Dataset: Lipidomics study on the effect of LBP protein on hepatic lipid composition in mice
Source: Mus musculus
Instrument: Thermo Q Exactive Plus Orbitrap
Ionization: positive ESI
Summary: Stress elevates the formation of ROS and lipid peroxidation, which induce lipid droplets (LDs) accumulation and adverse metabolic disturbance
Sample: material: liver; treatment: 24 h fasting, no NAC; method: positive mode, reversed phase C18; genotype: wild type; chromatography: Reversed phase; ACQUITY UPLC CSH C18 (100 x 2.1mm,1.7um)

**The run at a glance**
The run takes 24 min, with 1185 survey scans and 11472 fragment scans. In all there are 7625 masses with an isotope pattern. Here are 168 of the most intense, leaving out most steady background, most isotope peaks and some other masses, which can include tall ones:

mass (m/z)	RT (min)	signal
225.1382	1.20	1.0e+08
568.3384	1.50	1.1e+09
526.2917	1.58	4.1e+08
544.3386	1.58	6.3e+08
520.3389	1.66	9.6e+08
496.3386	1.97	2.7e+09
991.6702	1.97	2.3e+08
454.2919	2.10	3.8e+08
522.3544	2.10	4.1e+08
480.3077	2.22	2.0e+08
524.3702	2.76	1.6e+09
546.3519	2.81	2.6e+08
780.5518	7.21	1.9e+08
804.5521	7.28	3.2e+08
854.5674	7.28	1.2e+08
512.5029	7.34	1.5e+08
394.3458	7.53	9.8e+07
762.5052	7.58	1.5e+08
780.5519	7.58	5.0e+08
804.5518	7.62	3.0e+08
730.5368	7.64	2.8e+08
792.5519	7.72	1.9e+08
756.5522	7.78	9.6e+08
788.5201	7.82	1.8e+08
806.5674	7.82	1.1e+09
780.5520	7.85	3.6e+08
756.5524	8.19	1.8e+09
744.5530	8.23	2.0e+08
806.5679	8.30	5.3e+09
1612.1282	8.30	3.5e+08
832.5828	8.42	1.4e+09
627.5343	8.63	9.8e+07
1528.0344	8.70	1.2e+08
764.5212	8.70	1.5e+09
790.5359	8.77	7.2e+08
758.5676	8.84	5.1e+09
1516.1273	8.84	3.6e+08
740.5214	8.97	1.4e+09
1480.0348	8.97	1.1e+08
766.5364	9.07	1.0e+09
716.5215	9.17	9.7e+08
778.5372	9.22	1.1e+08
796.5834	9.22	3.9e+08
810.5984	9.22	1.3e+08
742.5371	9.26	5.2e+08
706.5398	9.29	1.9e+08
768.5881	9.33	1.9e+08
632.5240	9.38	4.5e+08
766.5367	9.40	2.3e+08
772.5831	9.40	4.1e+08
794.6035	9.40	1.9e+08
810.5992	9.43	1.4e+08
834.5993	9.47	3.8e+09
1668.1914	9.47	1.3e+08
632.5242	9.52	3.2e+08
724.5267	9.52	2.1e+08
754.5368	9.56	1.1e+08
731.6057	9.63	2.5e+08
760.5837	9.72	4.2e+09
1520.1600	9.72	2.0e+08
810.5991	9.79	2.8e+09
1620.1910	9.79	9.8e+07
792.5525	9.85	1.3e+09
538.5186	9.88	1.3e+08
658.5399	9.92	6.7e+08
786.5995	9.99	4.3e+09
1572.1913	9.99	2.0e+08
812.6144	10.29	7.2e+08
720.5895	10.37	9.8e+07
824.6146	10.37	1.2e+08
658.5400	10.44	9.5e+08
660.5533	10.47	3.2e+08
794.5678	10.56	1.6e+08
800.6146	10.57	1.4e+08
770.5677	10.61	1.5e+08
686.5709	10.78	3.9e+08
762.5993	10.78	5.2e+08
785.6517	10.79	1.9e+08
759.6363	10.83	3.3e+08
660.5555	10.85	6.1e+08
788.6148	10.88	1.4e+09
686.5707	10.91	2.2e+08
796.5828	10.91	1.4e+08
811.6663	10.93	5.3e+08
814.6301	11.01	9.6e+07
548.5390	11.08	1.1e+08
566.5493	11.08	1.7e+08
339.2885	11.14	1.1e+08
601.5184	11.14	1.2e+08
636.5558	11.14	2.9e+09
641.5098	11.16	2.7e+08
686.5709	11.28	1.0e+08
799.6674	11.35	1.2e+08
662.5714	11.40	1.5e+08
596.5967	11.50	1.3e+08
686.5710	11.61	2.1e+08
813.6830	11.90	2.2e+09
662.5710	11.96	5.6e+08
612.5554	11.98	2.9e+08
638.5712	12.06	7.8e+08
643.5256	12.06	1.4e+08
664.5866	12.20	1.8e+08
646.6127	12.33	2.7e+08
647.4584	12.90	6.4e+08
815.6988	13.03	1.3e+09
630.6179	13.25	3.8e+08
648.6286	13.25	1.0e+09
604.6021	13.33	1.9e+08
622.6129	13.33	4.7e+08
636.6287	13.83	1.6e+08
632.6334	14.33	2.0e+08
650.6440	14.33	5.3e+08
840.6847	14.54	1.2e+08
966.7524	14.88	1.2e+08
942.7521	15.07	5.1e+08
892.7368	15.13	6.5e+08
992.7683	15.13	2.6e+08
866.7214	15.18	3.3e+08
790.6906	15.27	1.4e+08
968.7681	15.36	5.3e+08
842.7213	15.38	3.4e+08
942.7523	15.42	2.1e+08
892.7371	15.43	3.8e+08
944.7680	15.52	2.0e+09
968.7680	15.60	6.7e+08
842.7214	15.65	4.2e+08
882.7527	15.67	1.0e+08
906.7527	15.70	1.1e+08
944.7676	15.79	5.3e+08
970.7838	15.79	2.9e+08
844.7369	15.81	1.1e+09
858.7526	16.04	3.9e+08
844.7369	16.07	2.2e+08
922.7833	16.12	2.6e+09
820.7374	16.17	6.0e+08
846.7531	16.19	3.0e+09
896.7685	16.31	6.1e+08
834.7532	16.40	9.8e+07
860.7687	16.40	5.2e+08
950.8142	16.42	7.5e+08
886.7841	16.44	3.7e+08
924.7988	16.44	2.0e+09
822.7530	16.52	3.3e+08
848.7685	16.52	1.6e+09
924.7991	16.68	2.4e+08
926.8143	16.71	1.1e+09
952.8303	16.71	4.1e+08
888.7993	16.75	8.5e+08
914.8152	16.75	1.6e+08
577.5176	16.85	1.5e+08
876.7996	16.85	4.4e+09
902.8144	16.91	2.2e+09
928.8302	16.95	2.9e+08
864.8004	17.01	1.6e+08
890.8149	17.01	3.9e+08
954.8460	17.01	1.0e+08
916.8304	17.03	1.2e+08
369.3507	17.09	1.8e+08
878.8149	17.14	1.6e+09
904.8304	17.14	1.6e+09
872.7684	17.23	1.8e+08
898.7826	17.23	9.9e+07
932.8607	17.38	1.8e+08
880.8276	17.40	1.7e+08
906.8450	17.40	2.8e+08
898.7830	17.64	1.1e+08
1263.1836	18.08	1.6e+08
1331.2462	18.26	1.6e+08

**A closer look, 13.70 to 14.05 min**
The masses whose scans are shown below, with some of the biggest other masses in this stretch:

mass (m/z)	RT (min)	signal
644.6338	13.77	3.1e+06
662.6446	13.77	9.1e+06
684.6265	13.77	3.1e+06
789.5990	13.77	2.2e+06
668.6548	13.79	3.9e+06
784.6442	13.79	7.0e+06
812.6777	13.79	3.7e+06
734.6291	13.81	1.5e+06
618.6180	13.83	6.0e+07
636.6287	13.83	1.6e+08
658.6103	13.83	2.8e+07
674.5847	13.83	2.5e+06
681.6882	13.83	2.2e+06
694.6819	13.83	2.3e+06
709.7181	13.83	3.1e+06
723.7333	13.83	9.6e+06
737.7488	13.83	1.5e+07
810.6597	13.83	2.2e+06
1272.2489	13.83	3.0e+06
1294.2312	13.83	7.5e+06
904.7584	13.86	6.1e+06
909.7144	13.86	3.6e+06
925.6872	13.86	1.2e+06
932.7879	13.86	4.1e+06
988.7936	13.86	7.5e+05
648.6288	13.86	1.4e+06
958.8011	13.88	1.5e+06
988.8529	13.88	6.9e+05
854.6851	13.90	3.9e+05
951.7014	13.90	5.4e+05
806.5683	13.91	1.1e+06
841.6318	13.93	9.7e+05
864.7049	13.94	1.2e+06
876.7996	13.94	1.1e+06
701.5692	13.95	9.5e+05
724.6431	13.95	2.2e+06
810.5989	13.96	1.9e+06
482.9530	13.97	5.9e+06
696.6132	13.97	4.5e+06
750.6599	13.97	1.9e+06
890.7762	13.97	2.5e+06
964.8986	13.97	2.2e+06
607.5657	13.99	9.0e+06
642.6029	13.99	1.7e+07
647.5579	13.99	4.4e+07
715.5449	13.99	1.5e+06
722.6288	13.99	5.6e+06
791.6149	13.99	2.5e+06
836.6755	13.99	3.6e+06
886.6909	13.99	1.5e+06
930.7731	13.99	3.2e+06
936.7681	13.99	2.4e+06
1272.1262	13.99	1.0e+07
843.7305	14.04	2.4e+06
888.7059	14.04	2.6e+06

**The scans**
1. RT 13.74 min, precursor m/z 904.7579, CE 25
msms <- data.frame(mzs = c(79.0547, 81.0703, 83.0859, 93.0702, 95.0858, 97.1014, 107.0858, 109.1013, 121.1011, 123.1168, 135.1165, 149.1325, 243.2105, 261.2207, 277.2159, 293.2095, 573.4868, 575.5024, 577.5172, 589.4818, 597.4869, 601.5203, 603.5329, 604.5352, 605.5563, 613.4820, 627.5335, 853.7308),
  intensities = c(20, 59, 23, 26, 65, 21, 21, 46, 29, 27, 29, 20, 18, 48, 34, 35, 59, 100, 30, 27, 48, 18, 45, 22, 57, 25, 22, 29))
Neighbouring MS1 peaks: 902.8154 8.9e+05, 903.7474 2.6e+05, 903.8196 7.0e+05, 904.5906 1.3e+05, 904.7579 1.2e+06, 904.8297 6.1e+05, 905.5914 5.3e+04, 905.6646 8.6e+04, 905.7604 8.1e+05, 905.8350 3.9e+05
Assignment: Tentative composition C55H102NO8+.
Peak assignments:
- 79.0547 = C6H7+
- 81.0703 = C6H9+
- 83.0859 = C6H11+
- 93.0702 = C7H9+
- 95.0858 = C7H11+
- 97.1014 = C7H13+
- 107.0858 = C8H11+
- 109.1013 = C8H13+
- 121.1011 = C9H13+
- 123.1168 = C9H15+
- 135.1165 = C10H15+
- 149.1325 = C11H17+
- 243.2105 = C18H27+
- 261.2207 = C18H29O+
- 277.2159 = C18H29O2+
- 573.4868 = C37H65O4+
- 575.5024 = C37H67O4+
- 589.4818 = C37H65O5+
- 601.5203 = C39H69O4+
- 627.5335 = C41H71O4+

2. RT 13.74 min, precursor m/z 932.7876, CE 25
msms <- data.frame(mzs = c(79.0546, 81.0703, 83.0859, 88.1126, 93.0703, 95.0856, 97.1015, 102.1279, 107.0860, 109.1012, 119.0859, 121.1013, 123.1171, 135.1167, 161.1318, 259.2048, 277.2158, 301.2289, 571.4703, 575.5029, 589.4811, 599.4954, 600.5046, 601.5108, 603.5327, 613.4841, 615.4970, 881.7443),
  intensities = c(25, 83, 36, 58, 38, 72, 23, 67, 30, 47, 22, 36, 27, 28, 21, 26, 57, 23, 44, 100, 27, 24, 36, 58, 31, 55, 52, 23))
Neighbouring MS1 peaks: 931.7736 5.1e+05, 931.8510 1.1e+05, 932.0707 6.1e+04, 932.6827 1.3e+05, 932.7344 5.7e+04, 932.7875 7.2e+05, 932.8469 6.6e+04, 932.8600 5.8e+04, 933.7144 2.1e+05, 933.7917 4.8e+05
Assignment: Fragments with one fitting formula: 135.1167 C10H15+, 123.1171 C9H15+, 121.1013 C9H13+, 119.0859 C9H11+, 109.1012 C8H13+, 107.0860 C8H11+, 102.1279 C6H16N+, 97.1015 C7H13+, 95.0856 C7H11+, 93.0703 C7H9+, 88.1126 C5H14N+, 83.0859 C6H11+, 81.0703 C6H9+, 79.0546 C6H7+.

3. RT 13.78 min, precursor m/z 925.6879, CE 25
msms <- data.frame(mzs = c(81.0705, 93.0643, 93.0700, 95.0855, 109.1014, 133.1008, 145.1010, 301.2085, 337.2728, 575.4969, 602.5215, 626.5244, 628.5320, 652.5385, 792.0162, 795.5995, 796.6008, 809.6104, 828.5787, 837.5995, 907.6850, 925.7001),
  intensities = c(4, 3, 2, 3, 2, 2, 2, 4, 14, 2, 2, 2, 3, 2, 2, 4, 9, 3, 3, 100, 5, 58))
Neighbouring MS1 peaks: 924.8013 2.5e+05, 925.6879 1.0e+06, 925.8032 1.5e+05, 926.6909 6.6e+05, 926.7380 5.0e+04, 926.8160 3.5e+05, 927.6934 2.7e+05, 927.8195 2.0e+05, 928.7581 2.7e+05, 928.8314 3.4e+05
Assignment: Comes out with scan 1, and the two masses fit one molecule, C55H98O8, as [M+NH4]+ there and [M+K]+ here. So this ion is probably C55H98KO8+.
Peak assignments:
- 81.0705 = C6H9+
- 837.5995 = C50H86KO7+
- 907.6850 = C55H96KO7+
- 925.7001 = C55H98KO8+ (precursor)

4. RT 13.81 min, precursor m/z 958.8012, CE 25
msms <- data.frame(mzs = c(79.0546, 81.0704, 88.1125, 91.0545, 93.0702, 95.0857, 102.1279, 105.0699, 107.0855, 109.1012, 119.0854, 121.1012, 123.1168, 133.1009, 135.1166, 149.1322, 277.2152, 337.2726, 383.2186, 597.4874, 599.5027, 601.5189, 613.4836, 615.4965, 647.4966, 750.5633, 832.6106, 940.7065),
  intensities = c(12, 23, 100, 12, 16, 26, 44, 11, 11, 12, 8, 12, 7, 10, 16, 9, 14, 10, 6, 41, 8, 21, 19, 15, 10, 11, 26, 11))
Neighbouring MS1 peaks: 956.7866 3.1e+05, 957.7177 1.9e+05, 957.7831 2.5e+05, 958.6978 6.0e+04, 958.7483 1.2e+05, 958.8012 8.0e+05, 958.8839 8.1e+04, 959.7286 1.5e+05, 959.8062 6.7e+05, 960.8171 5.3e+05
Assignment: Fragments with one fitting formula: 149.1322 C11H17+, 135.1166 C10H15+, 133.1009 C10H13+, 123.1168 C9H15+, 121.1012 C9H13+, 119.0854 C9H11+, 109.1012 C8H13+, 107.0855 C8H11+, 105.0699 C8H9+, 102.1279 C6H16N+, 95.0857 C7H11+, 93.0702 C7H9+, 91.0545 C7H7+, 88.1125 C5H14N+, 81.0704 C6H9+, 79.0546 C6H7+.

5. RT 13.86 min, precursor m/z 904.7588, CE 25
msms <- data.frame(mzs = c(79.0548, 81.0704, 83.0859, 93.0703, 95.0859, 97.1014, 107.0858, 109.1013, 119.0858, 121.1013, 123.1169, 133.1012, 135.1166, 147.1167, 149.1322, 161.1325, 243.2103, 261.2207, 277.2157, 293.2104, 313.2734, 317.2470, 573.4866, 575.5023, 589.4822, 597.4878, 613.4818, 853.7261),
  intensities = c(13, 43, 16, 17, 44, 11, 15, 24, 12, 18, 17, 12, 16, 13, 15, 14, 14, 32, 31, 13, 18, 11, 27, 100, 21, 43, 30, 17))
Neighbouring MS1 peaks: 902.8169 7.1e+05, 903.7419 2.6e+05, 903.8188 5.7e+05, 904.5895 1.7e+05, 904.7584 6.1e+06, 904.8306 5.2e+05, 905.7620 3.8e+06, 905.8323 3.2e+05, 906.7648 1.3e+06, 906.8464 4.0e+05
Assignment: Tentative composition C55H102NO8+.
Peak assignments:
- 79.0548 = C6H7+
- 81.0704 = C6H9+
- 83.0859 = C6H11+
- 93.0703 = C7H9+
- 95.0859 = C7H11+
- 97.1014 = C7H13+
- 107.0858 = C8H11+
- 109.1013 = C8H13+
- 119.0858 = C9H11+
- 121.1013 = C9H13+
- 123.1169 = C9H15+
- 133.1012 = C10H13+
- 135.1166 = C10H15+
- 147.1167 = C11H15+
- 149.1322 = C11H17+
- 161.1325 = C12H17+
- 243.2103 = C18H27+
- 261.2207 = C18H29O+
- 277.2157 = C18H29O2+
- 293.2104 = C18H29O3+
- 313.2734 = C19H37O3+
- 317.2470 = C21H33O2+
- 573.4866 = C37H65O4+
- 575.5023 = C37H67O4+
- 589.4822 = C37H65O5+

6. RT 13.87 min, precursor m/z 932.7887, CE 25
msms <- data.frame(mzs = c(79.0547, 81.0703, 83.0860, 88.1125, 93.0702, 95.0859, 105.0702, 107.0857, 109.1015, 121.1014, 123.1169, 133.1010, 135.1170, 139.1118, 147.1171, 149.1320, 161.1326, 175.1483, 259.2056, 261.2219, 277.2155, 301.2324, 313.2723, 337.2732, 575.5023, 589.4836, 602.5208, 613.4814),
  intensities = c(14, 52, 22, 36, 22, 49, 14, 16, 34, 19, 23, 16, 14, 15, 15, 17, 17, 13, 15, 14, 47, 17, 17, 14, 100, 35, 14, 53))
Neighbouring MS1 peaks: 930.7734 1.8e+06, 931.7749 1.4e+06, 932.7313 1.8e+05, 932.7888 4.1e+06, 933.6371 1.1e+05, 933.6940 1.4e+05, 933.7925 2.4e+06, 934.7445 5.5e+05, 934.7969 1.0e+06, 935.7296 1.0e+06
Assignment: Tentative composition C57H106NO8+. The call may need more than this one scan.
Peak assignments:
- 79.0547 = C6H7+
- 81.0703 = C6H9+
- 83.0860 = C6H11+
- 93.0702 = C7H9+
- 95.0859 = C7H11+
- 105.0702 = C8H9+
- 107.0857 = C8H11+
- 109.1015 = C8H13+
- 121.1014 = C9H13+
- 123.1169 = C9H15+
- 133.1010 = C10H13+
- 135.1170 = C10H15+
- 139.1118 = C9H15O+
- 147.1171 = C11H15+
- 149.1320 = C11H17+
- 161.1326 = C12H17+
- 175.1483 = C13H19+
- 259.2056 = C18H27O+
- 261.2219 = C18H29O+
- 277.2155 = C18H29O2+
- 337.2732 = C21H37O3+
- 575.5023 = C37H67O4+
- 589.4836 = C37H65O5+

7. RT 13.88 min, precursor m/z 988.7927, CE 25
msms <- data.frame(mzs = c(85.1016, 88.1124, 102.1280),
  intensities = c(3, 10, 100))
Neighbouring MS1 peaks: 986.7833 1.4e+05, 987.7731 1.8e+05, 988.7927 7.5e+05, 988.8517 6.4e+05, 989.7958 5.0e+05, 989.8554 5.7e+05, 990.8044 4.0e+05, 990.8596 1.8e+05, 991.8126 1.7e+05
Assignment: Fragments with one fitting formula: 102.1280 C6H16N+, 88.1124 C5H14N+.

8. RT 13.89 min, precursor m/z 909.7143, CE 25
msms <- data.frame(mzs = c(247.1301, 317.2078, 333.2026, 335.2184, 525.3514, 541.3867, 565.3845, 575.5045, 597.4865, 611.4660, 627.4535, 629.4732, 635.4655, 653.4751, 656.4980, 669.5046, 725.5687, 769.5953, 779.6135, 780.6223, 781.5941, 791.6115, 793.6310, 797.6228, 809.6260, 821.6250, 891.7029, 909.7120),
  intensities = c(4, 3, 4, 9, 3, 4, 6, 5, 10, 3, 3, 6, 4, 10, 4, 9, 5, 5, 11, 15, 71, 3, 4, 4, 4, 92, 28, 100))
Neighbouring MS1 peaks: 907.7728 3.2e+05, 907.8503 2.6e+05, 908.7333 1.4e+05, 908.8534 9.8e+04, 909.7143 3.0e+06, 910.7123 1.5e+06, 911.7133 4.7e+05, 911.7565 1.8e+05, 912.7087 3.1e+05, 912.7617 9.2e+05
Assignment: Appears at about the same time as scan 1, and together they fit one molecule, C55H98O8, as [M+NH4]+ there and [M+Na]+ here. That would make the ion C55H98NaO8+.
Peak assignments:
- 247.1301 = C13H20NaO3+
- 335.2184 = C18H32NaO4+
- 541.3867 = C32H54NaO5+
- 653.4751 = C39H66NaO6+
- 725.5687 = C44H78NaO6+
- 769.5953 = C46H82NaO7+
- 780.6223 = C48H85NaO6+•
- 781.5941 = C47H82NaO7+
- 821.6250 = C50H86NaO7+
- 891.7029 = C55H96NaO7+
- 909.7120 = C55H98NaO8+ (precursor)

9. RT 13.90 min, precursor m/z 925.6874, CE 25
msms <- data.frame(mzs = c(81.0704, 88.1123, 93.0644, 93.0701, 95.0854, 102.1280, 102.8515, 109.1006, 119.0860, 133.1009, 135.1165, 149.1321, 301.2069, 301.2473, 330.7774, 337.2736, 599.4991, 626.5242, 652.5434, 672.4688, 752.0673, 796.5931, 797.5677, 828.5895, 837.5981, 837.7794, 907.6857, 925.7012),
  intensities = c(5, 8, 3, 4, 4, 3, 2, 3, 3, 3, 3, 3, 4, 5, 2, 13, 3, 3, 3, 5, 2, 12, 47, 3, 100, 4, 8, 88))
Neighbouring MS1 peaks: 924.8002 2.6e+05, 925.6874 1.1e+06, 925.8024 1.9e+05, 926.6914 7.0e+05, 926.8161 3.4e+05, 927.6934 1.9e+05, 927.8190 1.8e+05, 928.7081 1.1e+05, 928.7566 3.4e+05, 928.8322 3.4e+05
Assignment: Comes out with scan 1, and the two masses fit one molecule, C55H98O8, as [M+NH4]+ there and [M+K]+ here. That would make the ion C55H98KO8+.

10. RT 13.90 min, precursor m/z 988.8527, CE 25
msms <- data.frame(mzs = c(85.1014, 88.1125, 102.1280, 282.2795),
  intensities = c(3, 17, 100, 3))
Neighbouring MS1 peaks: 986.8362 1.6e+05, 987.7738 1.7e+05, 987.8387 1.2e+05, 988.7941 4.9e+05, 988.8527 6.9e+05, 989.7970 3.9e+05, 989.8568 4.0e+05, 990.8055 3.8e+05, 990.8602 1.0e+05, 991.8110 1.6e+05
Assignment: Fragments with one fitting formula: 102.1280 C6H16N+, 88.1125 C5H14N+.

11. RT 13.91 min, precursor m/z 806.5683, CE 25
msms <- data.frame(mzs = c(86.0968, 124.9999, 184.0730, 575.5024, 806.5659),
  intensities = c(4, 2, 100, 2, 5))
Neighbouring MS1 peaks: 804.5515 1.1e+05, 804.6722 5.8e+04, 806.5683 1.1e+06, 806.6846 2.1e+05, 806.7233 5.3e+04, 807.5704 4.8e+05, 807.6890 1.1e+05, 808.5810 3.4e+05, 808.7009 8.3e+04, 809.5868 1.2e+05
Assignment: Level 3: PC 38:6 | C46H80NO8P | [M+H]+. Sum composition; the individual chains are not resolved.
Peak assignments:
- 86.0968 = C5H12N+
- 184.0730 = C5H15NO4P+
- 806.5659 = C46H81NO8P+ (precursor)

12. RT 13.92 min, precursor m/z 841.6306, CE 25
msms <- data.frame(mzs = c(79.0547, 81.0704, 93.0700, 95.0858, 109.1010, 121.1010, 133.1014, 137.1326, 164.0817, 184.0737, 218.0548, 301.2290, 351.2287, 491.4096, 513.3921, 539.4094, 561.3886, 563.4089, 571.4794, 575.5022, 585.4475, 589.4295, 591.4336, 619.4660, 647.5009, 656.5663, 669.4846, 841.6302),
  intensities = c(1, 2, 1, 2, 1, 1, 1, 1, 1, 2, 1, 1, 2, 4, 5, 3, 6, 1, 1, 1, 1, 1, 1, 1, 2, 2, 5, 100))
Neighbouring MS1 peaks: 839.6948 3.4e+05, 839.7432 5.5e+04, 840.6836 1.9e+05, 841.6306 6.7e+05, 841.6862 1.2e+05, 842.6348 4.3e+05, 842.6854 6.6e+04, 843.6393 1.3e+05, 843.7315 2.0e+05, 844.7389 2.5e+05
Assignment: Ion formula C53H86NaO6+; adduct and structure open. Class: Glycerolipids. This ion alone may not settle the call.
Peak assignments:
- 79.0547 = C6H7+
- 81.0704 = C6H9+
- 93.0700 = C7H9+
- 95.0858 = C7H11+
- 109.1010 = C8H13+
- 121.1010 = C9H13+
- 133.1014 = C10H13+
- 137.1326 = C10H17+
- 218.0548 = C10H11NaO4+•
- 351.2287 = C22H32NaO2+
- 513.3921 = C31H54NaO4+
- 585.4475 = C35H62NaO5+
- 647.5009 = C41H68NaO4+
- 669.4846 = C43H66NaO4+
- 841.6302 = C53H86NaO6+ (precursor)

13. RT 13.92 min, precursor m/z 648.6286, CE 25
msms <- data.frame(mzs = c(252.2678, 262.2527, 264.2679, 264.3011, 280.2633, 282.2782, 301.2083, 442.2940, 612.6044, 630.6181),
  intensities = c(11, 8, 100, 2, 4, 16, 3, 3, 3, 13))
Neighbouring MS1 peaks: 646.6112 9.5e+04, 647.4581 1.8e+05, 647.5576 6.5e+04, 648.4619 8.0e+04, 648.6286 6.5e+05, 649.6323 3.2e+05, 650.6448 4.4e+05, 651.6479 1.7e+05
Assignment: Level 3: Cer 18:1;O2/24:1 | C42H81NO3 | [M+H]+.
Peak assignments:
- 262.2527 = C18H32N+
- 264.2679 = C18H34N+
- 630.6181 = C42H80NO2+

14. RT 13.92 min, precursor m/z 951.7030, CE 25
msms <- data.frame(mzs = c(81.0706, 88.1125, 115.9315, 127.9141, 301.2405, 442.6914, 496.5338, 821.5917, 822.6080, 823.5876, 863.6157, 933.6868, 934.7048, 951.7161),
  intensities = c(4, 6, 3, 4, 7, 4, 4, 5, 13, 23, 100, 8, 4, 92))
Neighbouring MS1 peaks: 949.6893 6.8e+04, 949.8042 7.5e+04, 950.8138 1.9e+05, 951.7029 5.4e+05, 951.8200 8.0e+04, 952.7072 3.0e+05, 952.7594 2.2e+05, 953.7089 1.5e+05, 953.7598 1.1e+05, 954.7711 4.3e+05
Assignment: Tentative composition C57H100KO8+.
Peak assignments:
- 81.0706 = C6H9+
- 823.5876 = C49H84KO7+
- 863.6157 = C52H88KO7+
- 951.7161 = C57H100KO8+ (precursor)

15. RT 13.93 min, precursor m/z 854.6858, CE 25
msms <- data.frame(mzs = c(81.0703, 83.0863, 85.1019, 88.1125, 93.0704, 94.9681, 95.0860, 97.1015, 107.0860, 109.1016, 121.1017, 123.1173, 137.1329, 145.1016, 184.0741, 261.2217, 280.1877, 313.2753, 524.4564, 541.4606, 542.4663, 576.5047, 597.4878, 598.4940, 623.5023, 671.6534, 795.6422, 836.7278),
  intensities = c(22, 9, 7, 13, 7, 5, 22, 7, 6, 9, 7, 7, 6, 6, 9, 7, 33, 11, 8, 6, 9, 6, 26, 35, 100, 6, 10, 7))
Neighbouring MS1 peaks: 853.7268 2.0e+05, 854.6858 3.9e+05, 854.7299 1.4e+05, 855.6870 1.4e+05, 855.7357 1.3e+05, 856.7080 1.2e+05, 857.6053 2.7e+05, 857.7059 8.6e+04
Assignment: Fragments with one fitting formula: 145.1016 C11H13+, 137.1329 C10H17+, 123.1173 C9H15+, 121.1017 C9H13+, 109.1016 C8H13+, 107.0860 C8H11+, 97.1015 C7H13+, 95.0860 C7H11+, 93.0704 C7H9+, 88.1125 C5H14N+, 85.1019 C6H13+, 83.0863 C6H11+, 81.0703 C6H9+.

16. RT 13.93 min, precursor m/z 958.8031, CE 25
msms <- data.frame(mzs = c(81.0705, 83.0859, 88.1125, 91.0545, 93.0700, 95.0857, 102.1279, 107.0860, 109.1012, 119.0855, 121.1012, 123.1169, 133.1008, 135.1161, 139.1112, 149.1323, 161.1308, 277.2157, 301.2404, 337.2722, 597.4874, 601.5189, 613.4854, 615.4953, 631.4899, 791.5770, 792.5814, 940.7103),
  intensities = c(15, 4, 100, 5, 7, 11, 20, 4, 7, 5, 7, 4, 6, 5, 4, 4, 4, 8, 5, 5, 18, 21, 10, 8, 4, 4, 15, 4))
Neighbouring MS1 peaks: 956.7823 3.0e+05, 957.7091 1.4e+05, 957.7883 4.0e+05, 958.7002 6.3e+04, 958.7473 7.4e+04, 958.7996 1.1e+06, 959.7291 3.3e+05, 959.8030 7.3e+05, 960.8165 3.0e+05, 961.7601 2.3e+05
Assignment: Fragments with one fitting formula: 133.1008 C10H13+, 121.1012 C9H13+, 119.0855 C9H11+, 109.1012 C8H13+, 102.1279 C6H16N+, 95.0857 C7H11+, 93.0700 C7H9+, 91.0545 C7H7+, 88.1125 C5H14N+, 81.0705 C6H9+.

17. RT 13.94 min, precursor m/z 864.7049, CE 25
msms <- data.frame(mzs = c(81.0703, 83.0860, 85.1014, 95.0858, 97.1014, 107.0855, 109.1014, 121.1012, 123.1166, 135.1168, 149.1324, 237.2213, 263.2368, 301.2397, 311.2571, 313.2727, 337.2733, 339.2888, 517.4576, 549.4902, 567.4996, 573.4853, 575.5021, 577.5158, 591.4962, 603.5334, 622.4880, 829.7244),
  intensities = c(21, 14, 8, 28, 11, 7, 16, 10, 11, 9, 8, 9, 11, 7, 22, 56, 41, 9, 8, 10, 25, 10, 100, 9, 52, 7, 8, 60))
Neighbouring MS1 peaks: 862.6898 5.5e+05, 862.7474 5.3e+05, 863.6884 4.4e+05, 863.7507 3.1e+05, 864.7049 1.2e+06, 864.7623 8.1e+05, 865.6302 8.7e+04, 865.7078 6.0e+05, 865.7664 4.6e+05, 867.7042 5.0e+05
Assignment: Fragments with one fitting formula: 149.1324 C11H17+, 135.1168 C10H15+, 123.1166 C9H15+, 121.1012 C9H13+, 109.1014 C8H13+, 107.0855 C8H11+, 97.1014 C7H13+, 95.0858 C7H11+, 85.1014 C6H13+, 83.0860 C6H11+, 81.0703 C6H9+.

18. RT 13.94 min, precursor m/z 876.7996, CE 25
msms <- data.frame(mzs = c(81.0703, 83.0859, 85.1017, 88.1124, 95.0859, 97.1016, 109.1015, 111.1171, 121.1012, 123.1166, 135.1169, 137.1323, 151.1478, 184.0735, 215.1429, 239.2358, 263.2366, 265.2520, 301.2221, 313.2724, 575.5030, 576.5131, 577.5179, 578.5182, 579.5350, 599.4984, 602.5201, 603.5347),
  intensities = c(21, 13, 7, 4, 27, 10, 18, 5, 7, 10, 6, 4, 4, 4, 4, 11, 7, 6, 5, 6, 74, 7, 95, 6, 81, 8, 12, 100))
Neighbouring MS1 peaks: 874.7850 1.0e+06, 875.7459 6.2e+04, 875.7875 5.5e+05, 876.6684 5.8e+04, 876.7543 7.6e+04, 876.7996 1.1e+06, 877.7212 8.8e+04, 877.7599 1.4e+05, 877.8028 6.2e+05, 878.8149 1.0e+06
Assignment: triacylglycerol; TG 52:2; C55H102O6; [M+NH4]+.
Peak assignments:
- 81.0703 = C6H9+
- 83.0859 = C6H11+
- 85.1017 = C6H13+
- 95.0859 = C7H11+
- 97.1016 = C7H13+
- 109.1015 = C8H13+
- 111.1171 = C8H15+
- 121.1012 = C9H13+
- 123.1166 = C9H15+
- 135.1169 = C10H15+
- 215.1429 = C15H19O+
- 263.2366 = C18H31O+
- 265.2520 = C18H33O+
- 575.5030 = C37H67O4+
- 577.5179 = C37H69O4+
- 579.5350 = C37H71O4+
- 603.5347 = C39H71O4+

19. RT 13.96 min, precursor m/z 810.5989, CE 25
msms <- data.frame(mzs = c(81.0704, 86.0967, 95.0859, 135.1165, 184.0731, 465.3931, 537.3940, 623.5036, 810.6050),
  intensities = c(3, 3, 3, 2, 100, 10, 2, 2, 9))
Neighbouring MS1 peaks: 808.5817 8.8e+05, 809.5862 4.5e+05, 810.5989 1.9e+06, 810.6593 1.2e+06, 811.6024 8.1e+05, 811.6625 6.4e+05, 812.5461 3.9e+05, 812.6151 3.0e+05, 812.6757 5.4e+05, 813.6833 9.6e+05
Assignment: Fragments are those of a phosphatidylcholine. Mass fits PC 38:4, C46H84NO8P, as [M+H]+.
Peak assignments:
- 184.0731 = C5H15NO4P+
- 465.3931 = C29H53O4+
- 810.6050 = C46H85NO8P+ (precursor)

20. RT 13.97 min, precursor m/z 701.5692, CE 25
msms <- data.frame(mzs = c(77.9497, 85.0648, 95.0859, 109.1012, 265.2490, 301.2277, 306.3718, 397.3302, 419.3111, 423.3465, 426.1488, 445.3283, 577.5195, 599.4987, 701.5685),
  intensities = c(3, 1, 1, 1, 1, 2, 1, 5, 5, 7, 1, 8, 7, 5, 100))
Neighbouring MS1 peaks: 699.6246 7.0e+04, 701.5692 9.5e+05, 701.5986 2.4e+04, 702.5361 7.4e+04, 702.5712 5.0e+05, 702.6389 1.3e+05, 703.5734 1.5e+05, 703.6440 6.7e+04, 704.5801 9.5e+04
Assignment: Tentative composition C42H78NaO6+.
Peak assignments:
- 85.0648 = C5H9O+
- 95.0859 = C7H11+
- 109.1012 = C8H13+
- 397.3302 = C22H46NaO4+
- 445.3283 = C26H46NaO4+
- 701.5685 = C42H78NaO6+ (precursor)

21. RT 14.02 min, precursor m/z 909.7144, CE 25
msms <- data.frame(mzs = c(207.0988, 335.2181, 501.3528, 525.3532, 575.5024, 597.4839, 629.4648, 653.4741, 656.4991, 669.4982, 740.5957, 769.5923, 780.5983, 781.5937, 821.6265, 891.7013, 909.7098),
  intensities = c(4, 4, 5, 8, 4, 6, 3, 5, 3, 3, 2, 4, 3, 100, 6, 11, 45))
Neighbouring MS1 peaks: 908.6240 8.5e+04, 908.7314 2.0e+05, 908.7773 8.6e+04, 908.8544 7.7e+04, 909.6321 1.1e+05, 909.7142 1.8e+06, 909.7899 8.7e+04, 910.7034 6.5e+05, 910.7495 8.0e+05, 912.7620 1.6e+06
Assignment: This mass peaks at the same time as that of scan 1, and together they fit one molecule, C55H98O8, as [M+NH4]+ there and [M+Na]+ here. That would make the ion C55H98NaO8+.
Peak assignments:
- 597.4839 = C37H66NaO4+
- 653.4741 = C39H66NaO6+
- 781.5937 = C47H82NaO7+
- 821.6265 = C50H86NaO7+
- 909.7098 = C55H98NaO8+ (precursor)

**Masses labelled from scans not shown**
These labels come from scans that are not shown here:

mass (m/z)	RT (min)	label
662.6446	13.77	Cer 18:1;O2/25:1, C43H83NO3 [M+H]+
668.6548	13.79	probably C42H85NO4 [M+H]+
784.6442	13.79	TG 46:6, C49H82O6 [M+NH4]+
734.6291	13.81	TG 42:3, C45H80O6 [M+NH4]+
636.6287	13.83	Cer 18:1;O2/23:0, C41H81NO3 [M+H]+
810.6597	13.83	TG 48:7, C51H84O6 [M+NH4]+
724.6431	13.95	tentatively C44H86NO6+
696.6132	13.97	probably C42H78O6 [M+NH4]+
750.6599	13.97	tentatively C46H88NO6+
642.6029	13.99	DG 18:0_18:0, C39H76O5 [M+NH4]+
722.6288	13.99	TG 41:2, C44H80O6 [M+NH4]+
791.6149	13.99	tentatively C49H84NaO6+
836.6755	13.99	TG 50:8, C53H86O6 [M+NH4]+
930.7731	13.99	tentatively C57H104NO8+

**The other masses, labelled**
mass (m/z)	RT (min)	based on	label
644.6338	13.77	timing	probably [M+H-H2O]+ of the molecule that gives 662.6446 (Cer 18:1;O2/25:1)
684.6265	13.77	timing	probably [M+Na]+ of the molecule that gives 662.6446 (Cer 18:1;O2/25:1)
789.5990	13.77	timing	probably [M+Na]+ of the molecule that gives 784.6442 (TG 46:6)
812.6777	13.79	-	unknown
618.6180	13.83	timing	probably [M+H-H2O]+ of the molecule that gives 636.6287 (Cer 18:1;O2/23:0)
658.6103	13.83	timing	probably [M+Na]+ of the molecule that gives 636.6287 (Cer 18:1;O2/23:0)
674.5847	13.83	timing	probably [M+K]+ of the molecule that gives 636.6287 (Cer 18:1;O2/23:0)
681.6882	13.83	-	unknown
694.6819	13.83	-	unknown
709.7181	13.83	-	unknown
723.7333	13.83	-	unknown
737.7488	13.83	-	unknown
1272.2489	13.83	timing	probably [2M+H]+ of the molecule that gives 636.6287 (Cer 18:1;O2/23:0)
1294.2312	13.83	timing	probably [2M+Na]+ of the molecule that gives 636.6287 (Cer 18:1;O2/23:0)
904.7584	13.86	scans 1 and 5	tentatively C55H102NO8+, which with 909.7144 and 925.6872 fits [M+NH4]+ of C55H98O8
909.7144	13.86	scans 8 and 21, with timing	probably [M+Na]+ of the molecule that gives 904.7584 (tentatively C55H98O8)
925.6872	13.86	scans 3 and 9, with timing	probably [M+K]+ of the molecule that gives 904.7584 (tentatively C55H98O8)
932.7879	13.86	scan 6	tentatively C57H106NO8+
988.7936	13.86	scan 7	unknown
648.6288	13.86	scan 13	Cer 18:1;O2/24:1, C42H81NO3 [M+H]+
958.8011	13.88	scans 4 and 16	unknown
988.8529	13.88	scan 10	unknown
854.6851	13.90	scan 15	unknown
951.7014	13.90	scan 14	tentatively C57H100KO8+
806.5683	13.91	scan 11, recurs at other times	PC 38:6, C46H80NO8P [M+H]+ (perhaps background, or a peak's tail)
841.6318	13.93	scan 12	probably C53H86NaO6+
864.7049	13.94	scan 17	unknown
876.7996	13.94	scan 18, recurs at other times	TG 52:2, C55H102O6 [M+NH4]+ (perhaps background, or a peak's tail)
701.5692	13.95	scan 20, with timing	probably [M+Na]+ of the molecule that gives 696.6132 (C42H78O6)
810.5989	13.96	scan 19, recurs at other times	PC 38:4, C46H84NO8P [M+H]+ (perhaps background, or a peak's tail)
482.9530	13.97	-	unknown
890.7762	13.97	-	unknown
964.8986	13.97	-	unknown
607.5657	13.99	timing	probably [M+H-H2O]+ of the molecule that gives 642.6029 (DG 18:0_18:0)
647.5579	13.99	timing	probably [M+Na]+ of the molecule that gives 642.6029 (DG 18:0_18:0)
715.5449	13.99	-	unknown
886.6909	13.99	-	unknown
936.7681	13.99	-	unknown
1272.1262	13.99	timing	probably [2M+Na]+ of the molecule that gives 642.6029 (DG 18:0_18:0)
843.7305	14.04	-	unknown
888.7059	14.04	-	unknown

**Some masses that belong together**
- At 13.77 min, 3 masses probably come from one molecule, Cer 18:1;O2/25:1 (C43H83NO3): 662.6446 [M+H]+, 684.6265 [M+Na]+ and 644.6338 [M+H-H2O]+.
- At 13.79 min, 2 masses probably come from one molecule, TG 46:6 (C49H82O6): 784.6442 [M+NH4]+ and 789.5990 [M+Na]+.
- At 13.83 min, 6 masses probably come from one molecule, Cer 18:1;O2/23:0 (C41H81NO3): 636.6287 [M+H]+, 658.6103 [M+Na]+, 674.5847 [M+K]+, 618.6180 [M+H-H2O]+, 1272.2489 [2M+H]+ and 1294.2312 [2M+Na]+.
- At 13.86 min, 3 masses probably come from one molecule, C55H98O8: 904.7584 [M+NH4]+, 909.7144 [M+Na]+ and 925.6872 [M+K]+.
- At 13.97 min, 2 masses probably come from one molecule, C42H78O6: 696.6132 [M+NH4]+ and 701.5692 [M+Na]+.
- At 13.99 min, 4 masses probably come from one molecule, DG 18:0_18:0 (C39H76O5): 642.6029 [M+NH4]+, 647.5579 [M+Na]+, 607.5657 [M+H-H2O]+ and 1272.1262 [2M+Na]+.